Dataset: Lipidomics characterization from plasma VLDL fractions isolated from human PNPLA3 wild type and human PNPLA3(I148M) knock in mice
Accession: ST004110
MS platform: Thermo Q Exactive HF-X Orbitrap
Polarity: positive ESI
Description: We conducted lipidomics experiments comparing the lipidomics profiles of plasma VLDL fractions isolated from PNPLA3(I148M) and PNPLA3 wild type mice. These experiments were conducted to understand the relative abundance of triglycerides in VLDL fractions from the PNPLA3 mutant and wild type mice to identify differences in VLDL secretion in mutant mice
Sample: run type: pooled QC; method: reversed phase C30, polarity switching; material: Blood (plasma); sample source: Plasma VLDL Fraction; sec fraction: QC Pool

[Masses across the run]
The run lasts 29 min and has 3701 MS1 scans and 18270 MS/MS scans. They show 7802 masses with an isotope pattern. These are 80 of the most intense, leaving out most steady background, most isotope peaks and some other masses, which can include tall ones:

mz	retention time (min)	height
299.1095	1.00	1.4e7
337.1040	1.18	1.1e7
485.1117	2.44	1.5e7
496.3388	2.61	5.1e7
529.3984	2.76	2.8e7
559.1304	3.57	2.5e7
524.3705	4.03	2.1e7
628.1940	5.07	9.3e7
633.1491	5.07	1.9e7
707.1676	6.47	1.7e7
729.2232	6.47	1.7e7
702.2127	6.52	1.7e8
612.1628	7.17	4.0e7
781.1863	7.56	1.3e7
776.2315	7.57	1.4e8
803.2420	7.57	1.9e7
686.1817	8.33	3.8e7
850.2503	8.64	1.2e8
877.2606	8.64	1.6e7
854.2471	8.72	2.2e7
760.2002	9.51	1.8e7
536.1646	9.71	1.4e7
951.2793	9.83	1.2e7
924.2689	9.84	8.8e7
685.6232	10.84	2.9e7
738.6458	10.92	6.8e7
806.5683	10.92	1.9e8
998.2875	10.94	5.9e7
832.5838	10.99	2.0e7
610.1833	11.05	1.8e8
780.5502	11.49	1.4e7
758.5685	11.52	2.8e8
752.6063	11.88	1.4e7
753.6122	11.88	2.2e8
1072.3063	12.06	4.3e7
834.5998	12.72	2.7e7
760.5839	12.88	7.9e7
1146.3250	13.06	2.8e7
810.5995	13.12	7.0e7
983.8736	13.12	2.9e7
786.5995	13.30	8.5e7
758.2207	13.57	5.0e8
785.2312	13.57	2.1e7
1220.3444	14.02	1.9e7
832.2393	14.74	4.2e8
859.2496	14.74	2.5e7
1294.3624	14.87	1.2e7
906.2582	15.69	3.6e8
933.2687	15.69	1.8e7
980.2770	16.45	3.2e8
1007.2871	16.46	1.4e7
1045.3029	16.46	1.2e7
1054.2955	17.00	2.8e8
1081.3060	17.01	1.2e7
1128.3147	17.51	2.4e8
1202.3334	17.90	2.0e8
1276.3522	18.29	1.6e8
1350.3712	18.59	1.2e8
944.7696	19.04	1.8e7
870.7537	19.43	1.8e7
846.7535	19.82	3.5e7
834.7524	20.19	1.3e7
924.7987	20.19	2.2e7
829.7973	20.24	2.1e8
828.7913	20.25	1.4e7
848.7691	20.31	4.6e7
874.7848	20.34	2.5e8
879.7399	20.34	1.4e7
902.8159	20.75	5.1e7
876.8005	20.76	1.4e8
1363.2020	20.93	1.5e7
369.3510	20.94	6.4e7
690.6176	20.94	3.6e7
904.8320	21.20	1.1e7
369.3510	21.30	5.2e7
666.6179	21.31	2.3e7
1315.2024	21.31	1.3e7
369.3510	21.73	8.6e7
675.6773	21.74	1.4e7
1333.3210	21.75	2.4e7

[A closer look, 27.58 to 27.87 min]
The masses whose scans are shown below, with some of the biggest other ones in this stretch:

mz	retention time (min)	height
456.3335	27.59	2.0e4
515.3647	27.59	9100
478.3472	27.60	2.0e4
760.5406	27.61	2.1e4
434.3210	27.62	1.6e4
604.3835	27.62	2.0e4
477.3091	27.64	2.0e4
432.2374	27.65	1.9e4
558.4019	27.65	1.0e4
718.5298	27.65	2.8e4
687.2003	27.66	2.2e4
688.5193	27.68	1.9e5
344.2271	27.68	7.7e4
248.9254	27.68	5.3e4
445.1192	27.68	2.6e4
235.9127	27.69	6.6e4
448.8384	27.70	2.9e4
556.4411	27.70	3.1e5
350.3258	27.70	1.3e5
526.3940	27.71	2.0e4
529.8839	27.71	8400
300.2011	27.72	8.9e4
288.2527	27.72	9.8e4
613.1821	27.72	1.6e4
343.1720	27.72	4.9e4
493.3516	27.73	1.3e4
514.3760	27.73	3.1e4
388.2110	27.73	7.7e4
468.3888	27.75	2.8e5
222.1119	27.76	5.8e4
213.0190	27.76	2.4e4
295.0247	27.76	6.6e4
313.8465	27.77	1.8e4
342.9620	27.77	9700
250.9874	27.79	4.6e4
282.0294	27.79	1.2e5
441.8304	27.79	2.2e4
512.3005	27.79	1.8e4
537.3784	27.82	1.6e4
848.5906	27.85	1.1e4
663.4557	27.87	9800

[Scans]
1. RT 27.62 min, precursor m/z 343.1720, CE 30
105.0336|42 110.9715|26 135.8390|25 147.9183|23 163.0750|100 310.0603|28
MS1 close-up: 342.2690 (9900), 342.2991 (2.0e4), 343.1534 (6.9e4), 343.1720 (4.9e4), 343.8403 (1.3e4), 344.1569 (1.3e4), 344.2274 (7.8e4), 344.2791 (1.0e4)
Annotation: Ranked ion formulas (unconfirmed): C21H27O2S+, score 0.23. The spectrum may be mixed.

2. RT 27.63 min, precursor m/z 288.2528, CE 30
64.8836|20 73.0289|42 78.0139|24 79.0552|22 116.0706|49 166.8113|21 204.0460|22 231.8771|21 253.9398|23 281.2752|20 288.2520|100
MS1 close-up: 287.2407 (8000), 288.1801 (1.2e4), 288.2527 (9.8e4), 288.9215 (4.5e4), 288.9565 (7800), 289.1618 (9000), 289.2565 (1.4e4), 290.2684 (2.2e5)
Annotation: Tentative composition C16H34NO3+.

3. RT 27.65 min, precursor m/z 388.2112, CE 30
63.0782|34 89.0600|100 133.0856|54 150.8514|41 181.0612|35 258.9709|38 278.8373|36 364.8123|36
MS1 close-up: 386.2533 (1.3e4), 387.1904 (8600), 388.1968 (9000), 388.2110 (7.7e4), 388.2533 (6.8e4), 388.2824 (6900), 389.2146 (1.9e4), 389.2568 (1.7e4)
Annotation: Tentative composition C22H30NO5+. Much of the strong signal is not assigned to this ion. The spectrum may be mixed.

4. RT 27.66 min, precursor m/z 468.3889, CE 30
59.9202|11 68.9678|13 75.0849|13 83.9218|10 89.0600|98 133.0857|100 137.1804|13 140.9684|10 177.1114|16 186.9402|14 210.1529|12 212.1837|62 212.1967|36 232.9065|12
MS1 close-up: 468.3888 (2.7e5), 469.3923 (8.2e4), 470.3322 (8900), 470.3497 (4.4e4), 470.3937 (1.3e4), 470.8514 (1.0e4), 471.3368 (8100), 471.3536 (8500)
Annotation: Likely formula C24H50O7 ([M+NH4]+, ion C24H54NO7+). This scan alone may not settle the call.
Possible structures for C24H50O7 [M+NH4]+ (probability): Hexaethylene glycol monododecyl ether, CCCCCCCCCCCCOCCOCCOCCOCCOCCOCCO: 42%; none of these: 58%

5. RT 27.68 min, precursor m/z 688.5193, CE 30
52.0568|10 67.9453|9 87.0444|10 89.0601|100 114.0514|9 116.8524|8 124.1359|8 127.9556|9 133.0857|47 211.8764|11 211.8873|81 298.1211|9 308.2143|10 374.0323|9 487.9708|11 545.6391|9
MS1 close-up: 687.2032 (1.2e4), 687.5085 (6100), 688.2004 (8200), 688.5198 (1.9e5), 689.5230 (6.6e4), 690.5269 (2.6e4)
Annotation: Tentative composition C34H74NO12+. The call may need more than this one scan.
Possible structures for C34H70O12 [M+NH4]+ (probability): CCCCCCCCCCCCOCCOCCOCCOCCOCCOCCOCCOCCOCCOCCOCCO: 24%; none of these: 76%
Annotated peaks: 133.0857 = C6H13O3+; 89.0601 = C4H9O2+; 87.0444 = C4H7O2+

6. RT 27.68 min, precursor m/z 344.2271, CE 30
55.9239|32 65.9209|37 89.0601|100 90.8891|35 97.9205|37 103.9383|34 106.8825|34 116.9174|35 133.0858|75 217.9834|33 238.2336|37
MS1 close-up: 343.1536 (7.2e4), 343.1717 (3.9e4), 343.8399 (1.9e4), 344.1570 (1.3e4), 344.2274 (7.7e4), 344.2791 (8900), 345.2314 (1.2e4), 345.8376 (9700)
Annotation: [M+NH4]+ of C14H30O8; best candidate, uncertain: heptaethylene glycol, OCCOCCOCCOCCOCCOCCOCCO. Much of the strong signal is not assigned to this ion.

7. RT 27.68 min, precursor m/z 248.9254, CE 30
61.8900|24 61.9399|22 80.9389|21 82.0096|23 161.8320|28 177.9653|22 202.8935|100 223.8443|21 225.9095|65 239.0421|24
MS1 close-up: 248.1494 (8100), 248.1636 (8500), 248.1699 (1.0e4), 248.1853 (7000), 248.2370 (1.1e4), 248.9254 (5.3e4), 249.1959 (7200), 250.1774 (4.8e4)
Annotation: Likely inorganic or metal-containing ion.

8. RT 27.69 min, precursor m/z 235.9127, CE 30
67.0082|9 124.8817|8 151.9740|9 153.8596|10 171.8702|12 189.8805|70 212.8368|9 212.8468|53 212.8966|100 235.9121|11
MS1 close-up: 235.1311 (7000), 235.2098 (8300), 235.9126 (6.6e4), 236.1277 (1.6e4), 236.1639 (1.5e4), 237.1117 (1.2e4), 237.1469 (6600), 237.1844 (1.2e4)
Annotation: Likely inorganic or metal-containing ion.

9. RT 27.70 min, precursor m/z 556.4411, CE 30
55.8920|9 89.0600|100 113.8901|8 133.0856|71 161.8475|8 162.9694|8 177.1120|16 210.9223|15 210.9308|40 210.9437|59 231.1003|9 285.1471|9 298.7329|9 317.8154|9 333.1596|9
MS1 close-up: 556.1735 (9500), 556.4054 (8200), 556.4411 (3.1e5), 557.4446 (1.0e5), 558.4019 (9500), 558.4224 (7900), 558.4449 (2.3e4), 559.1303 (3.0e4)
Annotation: Likely formula C28H58O9 ([M+NH4]+, ion C28H62NO9+). Class: Organooxygen compounds.
Possible structures for C28H58O9 [M+NH4]+ (probability): Octaethylene glycol monododecyl ether, CCCCCCCCCCCCOCCOCCOCCOCCOCCOCCOCCOCCO: 39%; CCCCCCOCCOCCOCCOCCOCCOCCOCCOCCOCCCCCC: 12%; CCCCCCCOCCOCCOCCOCCOCCOCCOCCOCCOCCCCC: 11%; none of these: 38%
Annotated peaks: 177.1120 = C8H17O4+; 133.0856 = C6H13O3+; 89.0600 = C4H9O2+

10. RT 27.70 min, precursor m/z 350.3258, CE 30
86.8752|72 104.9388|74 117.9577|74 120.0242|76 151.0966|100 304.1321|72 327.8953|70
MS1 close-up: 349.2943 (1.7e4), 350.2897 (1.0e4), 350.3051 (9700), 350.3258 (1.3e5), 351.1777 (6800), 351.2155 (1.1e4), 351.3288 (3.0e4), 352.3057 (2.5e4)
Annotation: Tentatively 2-[2-(2-tridecoxyethoxy)ethoxy]ethanol, CCCCCCCCCCCCCOCCOCCOCCO or a related isomer (C19H40O4, [M+NH4]+). Much of the strong signal is not assigned to this ion.

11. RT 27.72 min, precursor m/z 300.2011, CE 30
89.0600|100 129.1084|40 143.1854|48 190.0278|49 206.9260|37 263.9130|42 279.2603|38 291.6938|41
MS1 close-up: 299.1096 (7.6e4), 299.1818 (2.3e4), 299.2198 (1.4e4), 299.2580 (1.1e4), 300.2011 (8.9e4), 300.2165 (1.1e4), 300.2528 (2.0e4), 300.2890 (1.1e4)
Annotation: The ion is C12H30NO7+. Another ion of the same compound would help confirm this. Much of the strong signal is not assigned to this ion.

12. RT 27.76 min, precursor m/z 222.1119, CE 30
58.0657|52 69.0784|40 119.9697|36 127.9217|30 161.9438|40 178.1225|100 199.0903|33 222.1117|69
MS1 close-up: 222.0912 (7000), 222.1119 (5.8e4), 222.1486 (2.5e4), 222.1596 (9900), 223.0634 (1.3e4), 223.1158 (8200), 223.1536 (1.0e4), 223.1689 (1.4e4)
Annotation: Tentative composition C12H16NO3+. This scan alone may not settle the call.

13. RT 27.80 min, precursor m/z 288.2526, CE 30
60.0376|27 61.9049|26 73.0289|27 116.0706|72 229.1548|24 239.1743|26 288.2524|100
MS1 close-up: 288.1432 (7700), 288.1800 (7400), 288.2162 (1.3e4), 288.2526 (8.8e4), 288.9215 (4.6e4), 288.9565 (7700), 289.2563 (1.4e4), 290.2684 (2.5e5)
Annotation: The ion is C16H34NO3+.

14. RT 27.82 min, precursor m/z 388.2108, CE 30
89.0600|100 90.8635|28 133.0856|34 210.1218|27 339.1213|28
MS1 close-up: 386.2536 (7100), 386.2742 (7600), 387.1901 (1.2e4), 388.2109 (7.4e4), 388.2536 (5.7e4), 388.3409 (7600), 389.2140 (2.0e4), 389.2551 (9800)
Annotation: Tentative composition C22H30NO5+. This scan alone may not settle the call.

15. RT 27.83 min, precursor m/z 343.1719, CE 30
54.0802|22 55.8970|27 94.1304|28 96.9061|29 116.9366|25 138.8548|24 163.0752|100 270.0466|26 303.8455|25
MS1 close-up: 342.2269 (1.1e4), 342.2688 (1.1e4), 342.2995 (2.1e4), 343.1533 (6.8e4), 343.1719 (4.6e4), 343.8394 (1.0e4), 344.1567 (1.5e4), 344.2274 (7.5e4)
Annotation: No confident match or formula. The spectrum may be mixed.

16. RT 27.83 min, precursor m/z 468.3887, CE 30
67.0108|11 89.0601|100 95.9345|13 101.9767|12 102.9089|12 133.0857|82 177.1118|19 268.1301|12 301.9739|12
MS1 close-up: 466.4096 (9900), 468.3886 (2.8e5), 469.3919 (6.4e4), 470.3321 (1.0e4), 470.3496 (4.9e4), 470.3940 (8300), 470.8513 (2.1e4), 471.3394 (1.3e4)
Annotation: Tentatively Hexaethylene glycol monododecyl ether, CCCCCCCCCCCCOCCOCCOCCOCCOCCOCCO or a related isomer (C24H50O7, [M+NH4]+). Class: Organooxygen compounds.
Possible structures for C24H50O7 [M+NH4]+ (probability): Hexaethylene glycol monododecyl ether, CCCCCCCCCCCCOCCOCCOCCOCCOCCOCCO: 28%; none of these: 72%

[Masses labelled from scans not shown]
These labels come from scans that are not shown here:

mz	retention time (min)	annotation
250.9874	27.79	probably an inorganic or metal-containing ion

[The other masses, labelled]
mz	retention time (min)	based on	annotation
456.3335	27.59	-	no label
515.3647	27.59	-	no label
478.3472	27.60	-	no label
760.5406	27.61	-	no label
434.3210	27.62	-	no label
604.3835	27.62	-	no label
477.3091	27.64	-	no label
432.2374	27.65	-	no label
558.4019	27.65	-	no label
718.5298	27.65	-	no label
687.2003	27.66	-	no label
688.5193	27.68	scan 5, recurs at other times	tentatively C34H74NO12+ (perhaps background, or a peak's tail)
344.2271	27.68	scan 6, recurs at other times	tentatively heptaethylene glycol, C14H30O8 [M+NH4]+ (the spectrum may be mixed), usually a lab contaminant (perhaps background, or a peak's tail)
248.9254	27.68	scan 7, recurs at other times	probably an inorganic or metal-containing ion (perhaps background, or a peak's tail)
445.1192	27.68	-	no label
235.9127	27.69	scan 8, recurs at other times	probably an inorganic or metal-containing ion (perhaps background, or a peak's tail)
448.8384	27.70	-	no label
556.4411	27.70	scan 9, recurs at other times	probably C28H58O9 [M+NH4]+ (perhaps background, or a peak's tail)
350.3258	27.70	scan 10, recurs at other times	tentatively 2-[2-(2-tridecoxyethoxy)ethoxy]ethanol or an isomer, C19H40O4 [M+NH4]+ (the spectrum may be mixed), usually a lab contaminant (perhaps background, or a peak's tail)
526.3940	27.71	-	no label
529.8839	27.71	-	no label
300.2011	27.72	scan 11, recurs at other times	probably C12H30NO7+ (the spectrum may be mixed) (perhaps background, or a peak's tail)
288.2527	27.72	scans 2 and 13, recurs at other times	tentatively C16H34NO3+ (perhaps background, or a peak's tail)
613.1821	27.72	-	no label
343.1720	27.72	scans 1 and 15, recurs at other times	no label (perhaps background, or a peak's tail)
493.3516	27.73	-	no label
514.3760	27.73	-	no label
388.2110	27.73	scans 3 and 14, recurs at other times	tentatively C22H30NO5+ (the spectrum may be mixed) (perhaps background, or a peak's tail)
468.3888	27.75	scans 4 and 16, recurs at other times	tentatively Hexaethylene glycol monododecyl ether or an isomer, C24H50O7 [M+NH4]+, usually a lab contaminant (perhaps background, or a peak's tail)
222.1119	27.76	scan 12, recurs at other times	tentatively C12H16NO3+ (perhaps background, or a peak's tail)
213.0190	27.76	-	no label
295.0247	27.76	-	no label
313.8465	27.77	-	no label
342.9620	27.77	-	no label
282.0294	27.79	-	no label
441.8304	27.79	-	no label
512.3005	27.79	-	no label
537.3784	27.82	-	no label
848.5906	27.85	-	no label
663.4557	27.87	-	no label